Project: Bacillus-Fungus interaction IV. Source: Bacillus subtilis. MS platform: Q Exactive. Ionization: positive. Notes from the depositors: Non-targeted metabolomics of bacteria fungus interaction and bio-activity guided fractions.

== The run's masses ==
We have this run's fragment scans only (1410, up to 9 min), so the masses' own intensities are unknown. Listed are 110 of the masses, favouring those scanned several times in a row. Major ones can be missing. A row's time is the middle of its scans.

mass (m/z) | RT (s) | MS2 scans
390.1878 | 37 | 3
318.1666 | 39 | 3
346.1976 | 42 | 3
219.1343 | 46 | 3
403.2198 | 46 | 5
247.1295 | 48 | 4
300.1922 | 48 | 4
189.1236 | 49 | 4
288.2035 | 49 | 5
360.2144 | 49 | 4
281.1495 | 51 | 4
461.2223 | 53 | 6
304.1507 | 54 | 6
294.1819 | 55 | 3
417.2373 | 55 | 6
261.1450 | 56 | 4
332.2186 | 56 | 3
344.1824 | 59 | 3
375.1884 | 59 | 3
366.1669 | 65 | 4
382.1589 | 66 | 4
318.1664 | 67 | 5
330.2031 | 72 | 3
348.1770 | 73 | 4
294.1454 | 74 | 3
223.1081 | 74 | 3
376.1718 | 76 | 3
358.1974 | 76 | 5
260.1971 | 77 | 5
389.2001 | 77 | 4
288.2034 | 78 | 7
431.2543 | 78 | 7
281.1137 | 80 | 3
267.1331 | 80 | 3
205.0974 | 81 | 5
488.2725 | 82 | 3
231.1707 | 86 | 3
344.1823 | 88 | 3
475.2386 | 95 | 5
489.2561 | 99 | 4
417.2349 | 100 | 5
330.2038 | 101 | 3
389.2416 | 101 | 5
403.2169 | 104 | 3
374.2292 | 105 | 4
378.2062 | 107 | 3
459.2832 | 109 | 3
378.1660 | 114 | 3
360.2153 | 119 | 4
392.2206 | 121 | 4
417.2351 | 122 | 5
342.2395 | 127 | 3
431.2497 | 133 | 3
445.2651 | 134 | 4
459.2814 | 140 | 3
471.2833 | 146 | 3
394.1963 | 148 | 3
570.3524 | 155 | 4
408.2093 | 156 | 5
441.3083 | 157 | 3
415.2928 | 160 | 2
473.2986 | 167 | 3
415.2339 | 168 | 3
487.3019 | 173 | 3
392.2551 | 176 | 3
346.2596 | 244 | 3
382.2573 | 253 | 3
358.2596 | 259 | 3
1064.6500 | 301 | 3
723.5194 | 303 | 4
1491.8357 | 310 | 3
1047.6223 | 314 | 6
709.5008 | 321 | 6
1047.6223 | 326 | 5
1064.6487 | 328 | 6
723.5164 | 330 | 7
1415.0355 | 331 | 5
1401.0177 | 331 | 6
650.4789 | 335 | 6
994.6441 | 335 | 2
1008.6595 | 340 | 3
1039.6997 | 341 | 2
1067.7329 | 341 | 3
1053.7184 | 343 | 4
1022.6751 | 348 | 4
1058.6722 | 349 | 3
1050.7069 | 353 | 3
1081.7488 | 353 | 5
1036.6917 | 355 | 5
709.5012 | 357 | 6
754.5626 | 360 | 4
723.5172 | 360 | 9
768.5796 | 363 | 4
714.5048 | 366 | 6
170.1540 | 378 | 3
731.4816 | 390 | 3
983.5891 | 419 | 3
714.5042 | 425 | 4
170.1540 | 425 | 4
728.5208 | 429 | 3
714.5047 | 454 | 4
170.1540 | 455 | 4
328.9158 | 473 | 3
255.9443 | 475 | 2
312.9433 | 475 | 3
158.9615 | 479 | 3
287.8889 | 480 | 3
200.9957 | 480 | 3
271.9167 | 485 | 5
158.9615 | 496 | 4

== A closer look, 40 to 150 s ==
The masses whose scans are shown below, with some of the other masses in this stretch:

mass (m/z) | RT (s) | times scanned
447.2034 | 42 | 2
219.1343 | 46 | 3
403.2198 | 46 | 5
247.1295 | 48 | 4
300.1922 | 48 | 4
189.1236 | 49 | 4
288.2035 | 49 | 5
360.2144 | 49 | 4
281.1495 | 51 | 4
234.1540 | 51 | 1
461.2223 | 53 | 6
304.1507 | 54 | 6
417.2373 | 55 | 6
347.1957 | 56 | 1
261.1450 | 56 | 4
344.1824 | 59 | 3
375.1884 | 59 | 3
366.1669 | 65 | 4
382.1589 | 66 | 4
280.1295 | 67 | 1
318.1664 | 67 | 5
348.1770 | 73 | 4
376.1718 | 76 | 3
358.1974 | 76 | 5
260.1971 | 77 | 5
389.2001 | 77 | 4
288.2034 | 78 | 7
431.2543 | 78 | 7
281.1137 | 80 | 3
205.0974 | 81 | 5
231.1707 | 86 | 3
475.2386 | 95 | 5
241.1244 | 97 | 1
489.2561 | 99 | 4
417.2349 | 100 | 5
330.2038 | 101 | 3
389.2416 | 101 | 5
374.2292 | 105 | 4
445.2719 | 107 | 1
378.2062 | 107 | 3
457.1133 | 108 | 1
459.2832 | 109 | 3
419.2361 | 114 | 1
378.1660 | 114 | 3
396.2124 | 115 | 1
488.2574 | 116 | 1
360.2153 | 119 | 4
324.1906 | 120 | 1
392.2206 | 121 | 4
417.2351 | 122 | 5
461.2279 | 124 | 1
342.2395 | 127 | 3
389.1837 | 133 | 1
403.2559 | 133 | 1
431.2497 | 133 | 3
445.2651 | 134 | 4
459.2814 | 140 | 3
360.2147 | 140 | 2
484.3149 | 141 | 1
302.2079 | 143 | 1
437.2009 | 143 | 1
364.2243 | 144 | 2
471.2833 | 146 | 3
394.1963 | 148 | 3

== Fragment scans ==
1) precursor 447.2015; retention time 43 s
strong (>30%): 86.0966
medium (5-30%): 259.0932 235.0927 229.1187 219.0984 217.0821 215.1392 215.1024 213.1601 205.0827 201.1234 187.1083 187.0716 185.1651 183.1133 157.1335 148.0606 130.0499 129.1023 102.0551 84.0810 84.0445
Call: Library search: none. No formula scored well. Low-mass fragments fit 130.0499 C5H8NO3+, 129.1023 C6H13N2O+, 102.0551 C4H8NO2+, 86.0966 C5H12N+, 84.0810 C5H10N+, 84.0445 C4H6NO+. Commonly read as 86.0966 (leucine or isoleucine immonium), though other structures fit.

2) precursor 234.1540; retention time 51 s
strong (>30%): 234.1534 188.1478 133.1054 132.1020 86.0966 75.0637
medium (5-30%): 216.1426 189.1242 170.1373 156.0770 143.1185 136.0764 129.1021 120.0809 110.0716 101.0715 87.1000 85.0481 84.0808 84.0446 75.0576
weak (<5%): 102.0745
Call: Ion formula probably C10H21N2O4+. The selected precursor is its M+1 isotope peak.

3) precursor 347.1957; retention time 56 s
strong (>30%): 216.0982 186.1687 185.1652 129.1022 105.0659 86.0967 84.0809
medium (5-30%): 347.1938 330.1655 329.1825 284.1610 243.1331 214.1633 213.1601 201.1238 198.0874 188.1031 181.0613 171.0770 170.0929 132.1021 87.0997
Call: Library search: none. No formula scored well. Low-mass fragments fit 171.0770 C7H11N2O3+, 132.1021 C6H14NO2+, 105.0659 C3H9N2O2+, 86.0967 C5H12N+, 84.0809 C5H10N+. Commonly read as 86.0967 (leucine or isoleucine immonium), 84.0809 (lysine or pipecolate immonium), though other structures fit.

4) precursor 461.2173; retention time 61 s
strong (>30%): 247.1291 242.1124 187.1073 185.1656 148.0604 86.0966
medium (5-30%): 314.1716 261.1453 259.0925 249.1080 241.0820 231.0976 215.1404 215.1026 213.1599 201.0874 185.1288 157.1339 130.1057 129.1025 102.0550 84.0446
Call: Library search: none. No formula scored well. Low-mass fragments fit 157.1339 C8H17N2O+, 129.1025 C6H13N2O+, 102.0550 C4H8NO2+, 86.0966 C5H12N+, 84.0446 C4H6NO+. Commonly read as 86.0966 (leucine or isoleucine immonium), 84.0446 (glutamate or glutamine fragment), though other structures fit.

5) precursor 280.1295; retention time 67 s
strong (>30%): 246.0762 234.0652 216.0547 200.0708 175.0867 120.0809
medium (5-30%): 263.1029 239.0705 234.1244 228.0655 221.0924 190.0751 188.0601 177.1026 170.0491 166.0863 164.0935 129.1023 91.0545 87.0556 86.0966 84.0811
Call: Likely asparaginyl-phenylalanine, NC(=O)CC(N)C(=O)NC(Cc1ccccc1)C(=O)O or a close isomer (C13H17N3O4, [M+H]+). Likely class: Carboxylic acids and derivatives.
Assigned peaks:
84.0811 C5H10N+ (loss of C8H8N2O4)
86.0966 C5H12N+ (loss of C8H6N2O4)
87.0556 C3H7N2O+ (loss of C10H11NO3)
91.0545 C7H7+ (loss of C6H11N3O4)
120.0809 C8H10N+ (loss of C5H8N2O4)
129.1023 C6H13N2O+ (loss of C7H5NO3)
166.0863 C9H12NO2+ (loss of C4H6N2O2)
175.0867 C10H11N2O+ (loss of C3H7NO3)
177.1026 C10H13N2O+ (loss of C3H5NO3)
200.0708 C12H10NO2+
221.0924 C11H13N2O3+ (loss of C2H5NO)
234.1244 C12H16N3O2+ (loss of CH2O2)
263.1029 C13H15N2O4+ (loss of NH3)

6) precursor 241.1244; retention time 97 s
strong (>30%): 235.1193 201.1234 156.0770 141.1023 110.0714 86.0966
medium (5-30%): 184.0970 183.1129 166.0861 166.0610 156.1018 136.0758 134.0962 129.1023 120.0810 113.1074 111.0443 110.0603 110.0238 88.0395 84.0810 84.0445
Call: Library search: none. No formula scored well. Low-mass fragments fit 111.0443 C6H7O2+, 110.0714 C5H8N3+. Commonly read as 110.0714 (histidine immonium), though other structures fit.

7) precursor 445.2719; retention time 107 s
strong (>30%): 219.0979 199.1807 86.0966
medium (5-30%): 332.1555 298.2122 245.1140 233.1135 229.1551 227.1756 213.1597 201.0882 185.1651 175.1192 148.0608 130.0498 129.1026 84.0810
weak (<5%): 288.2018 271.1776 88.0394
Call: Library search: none. No formula scored well. Low-mass fragments fit 148.0608 C5H10NO4+, 130.0498 C5H8NO3+, 129.1026 C6H13N2O+, 86.0966 C5H12N+, 84.0810 C5H10N+. Commonly read as 86.0966 (leucine or isoleucine immonium), though other structures fit.

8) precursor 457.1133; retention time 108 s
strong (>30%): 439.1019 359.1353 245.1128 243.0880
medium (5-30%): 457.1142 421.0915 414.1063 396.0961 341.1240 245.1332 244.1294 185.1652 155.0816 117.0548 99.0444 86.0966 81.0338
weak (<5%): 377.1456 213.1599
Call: Ion formula probably C17H22N4O9P+. This spectrum alone may not be enough to confirm it.
Assigned peaks:
81.0338 C5H5O+
86.0966 C5H12N+
99.0444 C5H7O2+
117.0548 C5H9O3+
155.0816 C7H11N2O2+
243.0880 C12H11N4O2+
244.1294 C10H18N3O4+
245.1128 C10H17N2O5+
359.1353 C17H19N4O5+ (loss of H3PO4)
377.1456 C17H21N4O6+ (loss of HPO3)
396.0961 C16H19N3O7P+ (loss of CH3NO2)
414.1063 C16H21N3O8P+ (loss of HNCO)
421.0915 C17H18N4O7P+ (loss of 2 H2O)
439.1019 C17H20N4O8P+ (loss of H2O)
457.1142 C17H22N4O9P+ (precursor)
Ranked candidates for C17H21N4O9P [M+H]+:
flavin mononucleotide, Cc1cc2nc3c(O)nc(=O)nc-3n(CC(O)C(O)C(O)COP(=O)(O)O)c2cc1C: 0.34
Cc1cc2nc3c(=O)[nH]c(=O)nc-3n(CC(O)C(OP(=O)(O)O)C(O)CO)c2cc1C: 0.03
Cc1cc2nc3c(=O)[nH]c(=O)nc-3n(CC(O)C(O)C(CO)OP(=O)(O)O)c2cc1C: 0.03
other: 0.60

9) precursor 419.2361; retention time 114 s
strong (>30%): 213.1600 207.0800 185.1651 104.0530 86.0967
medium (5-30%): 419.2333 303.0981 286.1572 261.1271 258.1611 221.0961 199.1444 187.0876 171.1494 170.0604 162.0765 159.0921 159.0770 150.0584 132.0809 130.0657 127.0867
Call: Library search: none. Ranked ion formulas (unconfirmed): C23H35N2O3S+, score 0.60. The first would be C23H34N2O3S as [M+H]+. Assuming C23H35N2O3S+: assigned ions: 261.1271 C11H21N2O3S+, 213.1600 C11H21N2O2+, 199.1444 C10H19N2O2+, 187.0876 C11H11N2O+, 185.1651 C10H21N2O+, 171.1494 C9H19N2O+, 170.0604 C11H8NO+, 159.0921 C10H11N2+, 159.0770 C6H11N2O3+, 150.0584 C5H12NO2S+, 132.0809 C9H10N+, 130.0657 C9H8N+, 127.0867 C6H11N2O+, 104.0530 C4H10NS+, 86.0967 C5H12N+.

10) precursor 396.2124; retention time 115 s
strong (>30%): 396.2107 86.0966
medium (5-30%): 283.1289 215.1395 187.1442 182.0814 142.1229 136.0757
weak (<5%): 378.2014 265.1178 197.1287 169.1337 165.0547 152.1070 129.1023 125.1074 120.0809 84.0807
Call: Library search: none. Ranked ion formulas (unconfirmed): C19H30N3O6+, score 0.39. Low-mass fragments fit 142.1229 C8H16NO+, 129.1023 C6H13N2O+, 86.0966 C5H12N+. Commonly read as 86.0966 (leucine or isoleucine immonium), though other structures fit.

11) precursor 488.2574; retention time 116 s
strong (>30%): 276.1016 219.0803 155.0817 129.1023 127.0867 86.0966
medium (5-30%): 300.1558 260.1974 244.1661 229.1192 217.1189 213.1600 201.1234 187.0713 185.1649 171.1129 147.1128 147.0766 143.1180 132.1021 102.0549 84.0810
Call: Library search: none. Ranked ion formulas (unconfirmed): C26H38N3O4S+, score 0.13. Low-mass fragments fit 155.0817 C7H11N2O2+, 147.1128 C6H15N2O2+, 147.0766 C5H11N2O3+, 143.1180 C7H15N2O+, 132.1021 C6H14NO2+, 129.1023 C6H13N2O+, 127.0867 C6H11N2O+, 102.0549 C4H8NO2+, 86.0966 C5H12N+, 84.0810 C5H10N+. Commonly read as 86.0966 (leucine or isoleucine immonium), 84.0810 (lysine or pipecolate immonium), though other structures fit.

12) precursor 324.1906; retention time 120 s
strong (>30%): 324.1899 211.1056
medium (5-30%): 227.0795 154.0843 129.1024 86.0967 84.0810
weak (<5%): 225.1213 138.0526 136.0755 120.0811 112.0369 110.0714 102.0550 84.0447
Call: Ion C14H27N3NaO4+, likely [M+Na]+ of C14H27N3O4; structure open.
Assigned peaks:
84.0447 C4H6NO+
84.0810 C5H10N+
86.0967 C5H12N+
102.0550 C4H8NO2+
110.0714 C5H8N3+
112.0369 C3H7NNaO2+
120.0811 C8H10N+
129.1024 C6H13N2O+ (loss of C8H14NNaO3)
136.0755 C8H10NO+
138.0526 C5H9NNaO2+ (loss of C9H18N2O2)
154.0843 C6H13NNaO2+ (loss of C8H14N2O2)
211.1056 C8H16N2NaO3+ (loss of C6H11NO)
225.1213 C9H18N2NaO3+ (loss of C5H9NO)
324.1899 C14H27N3NaO4+ (precursor)

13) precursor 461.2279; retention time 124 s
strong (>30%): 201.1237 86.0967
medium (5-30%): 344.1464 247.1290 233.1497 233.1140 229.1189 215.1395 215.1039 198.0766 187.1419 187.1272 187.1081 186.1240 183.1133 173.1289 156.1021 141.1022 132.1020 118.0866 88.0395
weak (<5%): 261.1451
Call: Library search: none. Ranked ion formulas (unconfirmed): C24H33N2O7+, score 0.40. Low-mass fragments fit 173.1289 C8H17N2O2+, 156.1021 C8H14NO2+, 132.1020 C6H14NO2+, 118.0866 C5H12NO2+, 88.0395 C3H6NO2+, 86.0967 C5H12N+. Commonly read as 86.0967 (leucine or isoleucine immonium), though other structures fit.

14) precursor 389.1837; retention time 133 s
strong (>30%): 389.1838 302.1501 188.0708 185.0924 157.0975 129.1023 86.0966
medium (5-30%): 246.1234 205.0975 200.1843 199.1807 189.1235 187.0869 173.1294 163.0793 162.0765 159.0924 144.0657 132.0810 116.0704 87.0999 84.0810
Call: Tentatively NC(CO)C(=O)N1CCCC1C(=O)NC(Cc1c[nH]c2ccccc12)C(=O)O or a related isomer (C19H24N4O5, [M+H]+). Likely class: Carboxylic acids and derivatives.
Assigned peaks:
84.0810 C5H10N+
86.0966 C5H12N+
116.0704 C5H10NO2+
129.1023 C6H13N2O+
132.0810 C9H10N+
144.0657 C6H10NO3+
157.0975 C7H13N2O2+
159.0924 C10H11N2+
162.0765 C6H12NO4+
173.1294 C8H17N2O2+
185.0924 C8H13N2O3+
187.0869 C11H11N2O+
188.0708 C11H10NO2+
189.1235 C8H17N2O3+
205.0975 C11H13N2O2+ (loss of C8H12N2O3)
246.1234 C13H16N3O2+ (loss of C6H9NO3)
302.1501 C16H20N3O3+ (loss of C3H5NO2)
389.1838 C19H25N4O5+ (precursor)
Ranked candidates for C19H24N4O5 [M+H]+:
NC(CO)C(=O)N1CCCC1C(=O)NC(Cc1c[nH]c2ccccc12)C(=O)O: 0.38
other: 0.62

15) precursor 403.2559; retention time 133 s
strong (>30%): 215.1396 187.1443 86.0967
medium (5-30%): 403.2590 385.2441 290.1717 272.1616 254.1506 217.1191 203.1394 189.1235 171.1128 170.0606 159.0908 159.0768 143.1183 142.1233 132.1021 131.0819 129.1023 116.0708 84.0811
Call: Ion formula probably C18H35N4O6+.
Assigned peaks:
84.0811 C5H10N+
86.0967 C5H12N+
116.0708 C5H10NO2+
129.1023 C6H13N2O+
131.0819 C5H11N2O2+
132.1021 C6H14NO2+
142.1233 C8H16NO+
143.1183 C7H15N2O+
159.0768 C6H11N2O3+
170.0606 C11H8NO+
171.1128 C8H15N2O2+
187.1443 C9H19N2O2+
189.1235 C8H17N2O3+
203.1394 C9H19N2O3+
215.1396 C10H19N2O3+ (loss of C8H16N2O3)
217.1191 C9H17N2O4+ (loss of C9H18N2O2)
254.1506 C12H20N3O3+ (loss of C6H15NO3)
272.1616 C12H22N3O4+ (loss of C6H13NO2)
290.1717 C12H24N3O5+ (loss of C6H11NO)
385.2441 C18H33N4O5+ (loss of H2O)
403.2590 C18H35N4O6+ (precursor)

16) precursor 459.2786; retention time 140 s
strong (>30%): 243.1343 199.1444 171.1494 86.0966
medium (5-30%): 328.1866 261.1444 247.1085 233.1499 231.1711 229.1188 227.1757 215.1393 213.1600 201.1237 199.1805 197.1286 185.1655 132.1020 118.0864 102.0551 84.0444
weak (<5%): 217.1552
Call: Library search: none. No formula scored well. Low-mass fragments fit 171.1494 C9H19N2O+, 132.1020 C6H14NO2+, 118.0864 C5H12NO2+, 102.0551 C4H8NO2+, 86.0966 C5H12N+, 84.0444 C4H6NO+. Commonly read as 86.0966 (leucine or isoleucine immonium), though other structures fit.

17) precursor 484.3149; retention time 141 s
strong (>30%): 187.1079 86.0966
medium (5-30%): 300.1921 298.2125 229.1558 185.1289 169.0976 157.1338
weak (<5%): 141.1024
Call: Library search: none. No formula scored well. Low-mass fragments fit 169.0976 C8H13N2O2+, 157.1338 C8H17N2O+, 86.0966 C5H12N+. Commonly read as 86.0966 (leucine or isoleucine immonium), though other structures fit.

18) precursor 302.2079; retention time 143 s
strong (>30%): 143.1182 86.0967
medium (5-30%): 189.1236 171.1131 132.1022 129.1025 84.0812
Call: Ion C14H28N3O4+, likely [M+H]+ of C14H27N3O4; structure open.
Assigned peaks:
84.0812 C5H10N+
86.0967 C5H12N+
129.1025 C6H13N2O+ (loss of C8H15NO3)
132.1022 C6H14NO2+ (loss of C8H14N2O2)
143.1182 C7H15N2O+ (loss of C7H13NO3)
171.1131 C8H15N2O2+ (loss of C6H13NO2)
189.1236 C8H17N2O3+ (loss of C6H11NO)

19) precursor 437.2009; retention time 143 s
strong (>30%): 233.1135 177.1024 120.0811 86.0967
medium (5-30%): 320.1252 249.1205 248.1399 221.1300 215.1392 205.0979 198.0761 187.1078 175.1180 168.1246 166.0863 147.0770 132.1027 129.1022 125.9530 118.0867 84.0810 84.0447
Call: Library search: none. No formula scored well. Low-mass fragments fit 168.1246 C7H14N5+, 147.0770 C5H11N2O3+, 132.1027 C6H14NO2+, 120.0811 C8H10N+, 118.0867 C5H12NO2+, 86.0967 C5H12N+, 84.0810 C5H10N+, 84.0447 C4H6NO+. Commonly read as 120.0811 (phenylalanine immonium), 86.0967 (leucine or isoleucine immonium), though other structures fit.

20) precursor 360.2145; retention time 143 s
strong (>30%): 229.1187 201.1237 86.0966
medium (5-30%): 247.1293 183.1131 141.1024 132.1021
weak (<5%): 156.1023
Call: Ion C16H30N3O6+, likely [M+H]+ of C16H29N3O6; structure open.
Assigned peaks:
86.0966 C5H12N+
132.1021 C6H14NO2+
141.1024 C7H13N2O+
156.1023 C8H14NO2+
183.1131 C9H15N2O2+ (loss of C7H15NO4)
201.1237 C9H17N2O3+ (loss of C7H13NO3)
229.1187 C10H17N2O4+ (loss of C6H13NO2)
247.1293 C10H19N2O5+ (loss of C6H11NO)
Ranked candidates for C16H29N3O6 [M+H]+:
Ile-Asp-Ile, CCC(C)C(N)C(=O)NC(CC(=O)O)C(=O)NC(C(=O)O)C(C)CC: 0.13
Leu-Asp-Ile, CCC(C)C(NC(=O)C(CC(=O)O)NC(=O)C(N)CC(C)C)C(=O)O: 0.08
Ile-Asp-Leu, CCC(C)C(N)C(=O)NC(CC(=O)O)C(=O)NC(CC(C)C)C(=O)O: 0.06
Leu-Asp-Leu, CC(C)CC(N)C(=O)NC(CC(=O)O)C(=O)NC(CC(C)C)C(=O)O: 0.06
other: 0.67

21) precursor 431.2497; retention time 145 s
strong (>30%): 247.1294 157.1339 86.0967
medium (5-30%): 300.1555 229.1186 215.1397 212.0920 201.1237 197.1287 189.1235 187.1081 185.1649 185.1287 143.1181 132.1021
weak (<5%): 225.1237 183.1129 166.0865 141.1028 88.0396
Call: Ion C19H35N4O7+, likely [M+H]+ of C19H34N4O7; structure open.
Assigned peaks:
86.0967 C5H12N+
88.0396 C3H6NO2+
132.1021 C6H14NO2+
141.1028 C7H13N2O+
143.1181 C7H15N2O+
157.1339 C8H17N2O+
166.0865 C9H12NO2+
183.1129 C9H15N2O2+
185.1287 C9H17N2O2+
185.1649 C10H21N2O+
187.1081 C8H15N2O3+
189.1235 C8H17N2O3+
197.1287 C10H17N2O2+
201.1237 C9H17N2O3+
212.0920 C10H14NO4+
215.1397 C10H19N2O3+
225.1237 C11H17N2O3+
229.1186 C10H17N2O4+
247.1294 C10H19N2O5+ (loss of C9H16N2O2)
300.1555 C13H22N3O5+ (loss of C6H13NO2)

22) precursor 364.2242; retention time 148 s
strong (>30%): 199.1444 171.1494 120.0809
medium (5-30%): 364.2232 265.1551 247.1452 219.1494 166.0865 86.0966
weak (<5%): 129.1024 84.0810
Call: Likely Val-Val-Phe, CC(C)C(N)C(=O)NC(C(=O)NC(Cc1ccccc1)C(=O)O)C(C)C or a close isomer (C19H29N3O4, [M+H]+).
Assigned peaks:
84.0810 C5H10N+
86.0966 C5H12N+
120.0809 C8H10N+
129.1024 C6H13N2O+
166.0865 C9H12NO2+ (loss of C10H18N2O2)
171.1494 C9H19N2O+ (loss of C10H11NO3)
199.1444 C10H19N2O2+ (loss of C9H11NO2)
219.1494 C13H19N2O+ (loss of C6H11NO3)
247.1452 C14H19N2O2+ (loss of C5H11NO2)
265.1551 C14H21N2O3+ (loss of C5H9NO)
364.2232 C19H30N3O4+ (precursor)

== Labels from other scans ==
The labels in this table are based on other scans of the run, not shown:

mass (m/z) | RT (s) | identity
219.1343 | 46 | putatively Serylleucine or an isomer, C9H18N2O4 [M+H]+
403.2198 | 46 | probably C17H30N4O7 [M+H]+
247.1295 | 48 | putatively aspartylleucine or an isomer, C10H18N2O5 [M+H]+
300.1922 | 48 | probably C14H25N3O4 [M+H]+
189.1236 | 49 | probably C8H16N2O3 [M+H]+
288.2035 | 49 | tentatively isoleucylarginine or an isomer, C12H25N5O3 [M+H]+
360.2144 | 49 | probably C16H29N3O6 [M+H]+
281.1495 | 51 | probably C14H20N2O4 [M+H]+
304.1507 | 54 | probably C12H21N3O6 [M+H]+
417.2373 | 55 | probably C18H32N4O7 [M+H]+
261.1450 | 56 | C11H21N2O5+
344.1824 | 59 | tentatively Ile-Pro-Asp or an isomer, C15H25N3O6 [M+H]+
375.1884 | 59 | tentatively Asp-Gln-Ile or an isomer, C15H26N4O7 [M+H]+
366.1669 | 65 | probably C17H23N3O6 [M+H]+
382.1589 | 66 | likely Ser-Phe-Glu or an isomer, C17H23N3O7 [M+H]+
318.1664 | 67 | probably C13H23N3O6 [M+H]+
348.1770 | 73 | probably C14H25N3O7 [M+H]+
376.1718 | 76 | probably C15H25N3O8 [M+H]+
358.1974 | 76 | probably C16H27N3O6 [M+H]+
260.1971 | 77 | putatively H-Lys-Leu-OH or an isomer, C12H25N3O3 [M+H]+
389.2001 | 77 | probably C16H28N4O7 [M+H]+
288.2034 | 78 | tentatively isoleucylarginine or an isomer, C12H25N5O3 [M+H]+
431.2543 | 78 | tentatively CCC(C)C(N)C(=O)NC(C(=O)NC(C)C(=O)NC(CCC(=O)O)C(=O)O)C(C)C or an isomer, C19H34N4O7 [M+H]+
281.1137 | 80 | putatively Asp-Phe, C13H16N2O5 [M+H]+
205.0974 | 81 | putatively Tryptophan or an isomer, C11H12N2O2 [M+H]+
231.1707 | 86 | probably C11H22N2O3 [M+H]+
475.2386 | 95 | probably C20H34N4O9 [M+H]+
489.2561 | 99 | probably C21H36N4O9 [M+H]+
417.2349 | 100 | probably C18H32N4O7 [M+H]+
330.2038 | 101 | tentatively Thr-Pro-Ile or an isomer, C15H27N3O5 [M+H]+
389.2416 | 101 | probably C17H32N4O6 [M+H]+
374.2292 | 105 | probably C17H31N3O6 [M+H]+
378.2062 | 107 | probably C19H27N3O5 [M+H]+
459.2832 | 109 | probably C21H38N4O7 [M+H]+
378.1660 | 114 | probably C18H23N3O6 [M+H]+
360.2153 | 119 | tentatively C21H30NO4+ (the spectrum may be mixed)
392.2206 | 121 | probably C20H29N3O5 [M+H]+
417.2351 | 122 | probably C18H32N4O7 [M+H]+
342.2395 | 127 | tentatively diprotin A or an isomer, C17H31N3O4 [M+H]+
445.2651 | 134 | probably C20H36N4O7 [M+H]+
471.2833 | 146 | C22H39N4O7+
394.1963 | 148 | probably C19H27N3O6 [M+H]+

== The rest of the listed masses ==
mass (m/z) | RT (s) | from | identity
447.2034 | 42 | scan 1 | unknown
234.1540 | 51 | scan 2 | perhaps an isotope peak of C10H21N2O4+
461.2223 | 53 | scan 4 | unknown
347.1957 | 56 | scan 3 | unknown
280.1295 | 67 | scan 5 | likely asparaginyl-phenylalanine or an isomer, C13H17N3O4 [M+H]+
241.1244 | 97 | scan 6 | unknown
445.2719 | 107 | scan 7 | unknown
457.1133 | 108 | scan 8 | tentatively C17H22N4O9P+
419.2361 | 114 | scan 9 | unknown
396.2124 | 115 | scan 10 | unknown
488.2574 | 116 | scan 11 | unknown
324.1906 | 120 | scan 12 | probably C14H27N3O4 [M+Na]+
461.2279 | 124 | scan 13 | unknown
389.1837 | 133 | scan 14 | tentatively NC(CO)C(=O)N1CCCC1C(=O)NC(Cc1c[nH]c2ccccc12)C(=O)O or an isomer, C19H24N4O5 [M+H]+
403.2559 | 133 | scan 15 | tentatively C18H35N4O6+
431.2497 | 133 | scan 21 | probably C19H34N4O7 [M+H]+
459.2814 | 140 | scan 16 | unknown
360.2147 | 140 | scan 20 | probably C16H29N3O6 [M+H]+
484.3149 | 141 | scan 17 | unknown
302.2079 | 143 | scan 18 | probably C14H27N3O4 [M+H]+
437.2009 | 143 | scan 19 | unknown
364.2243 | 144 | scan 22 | likely Val-Val-Phe or an isomer, C19H29N3O4 [M+H]+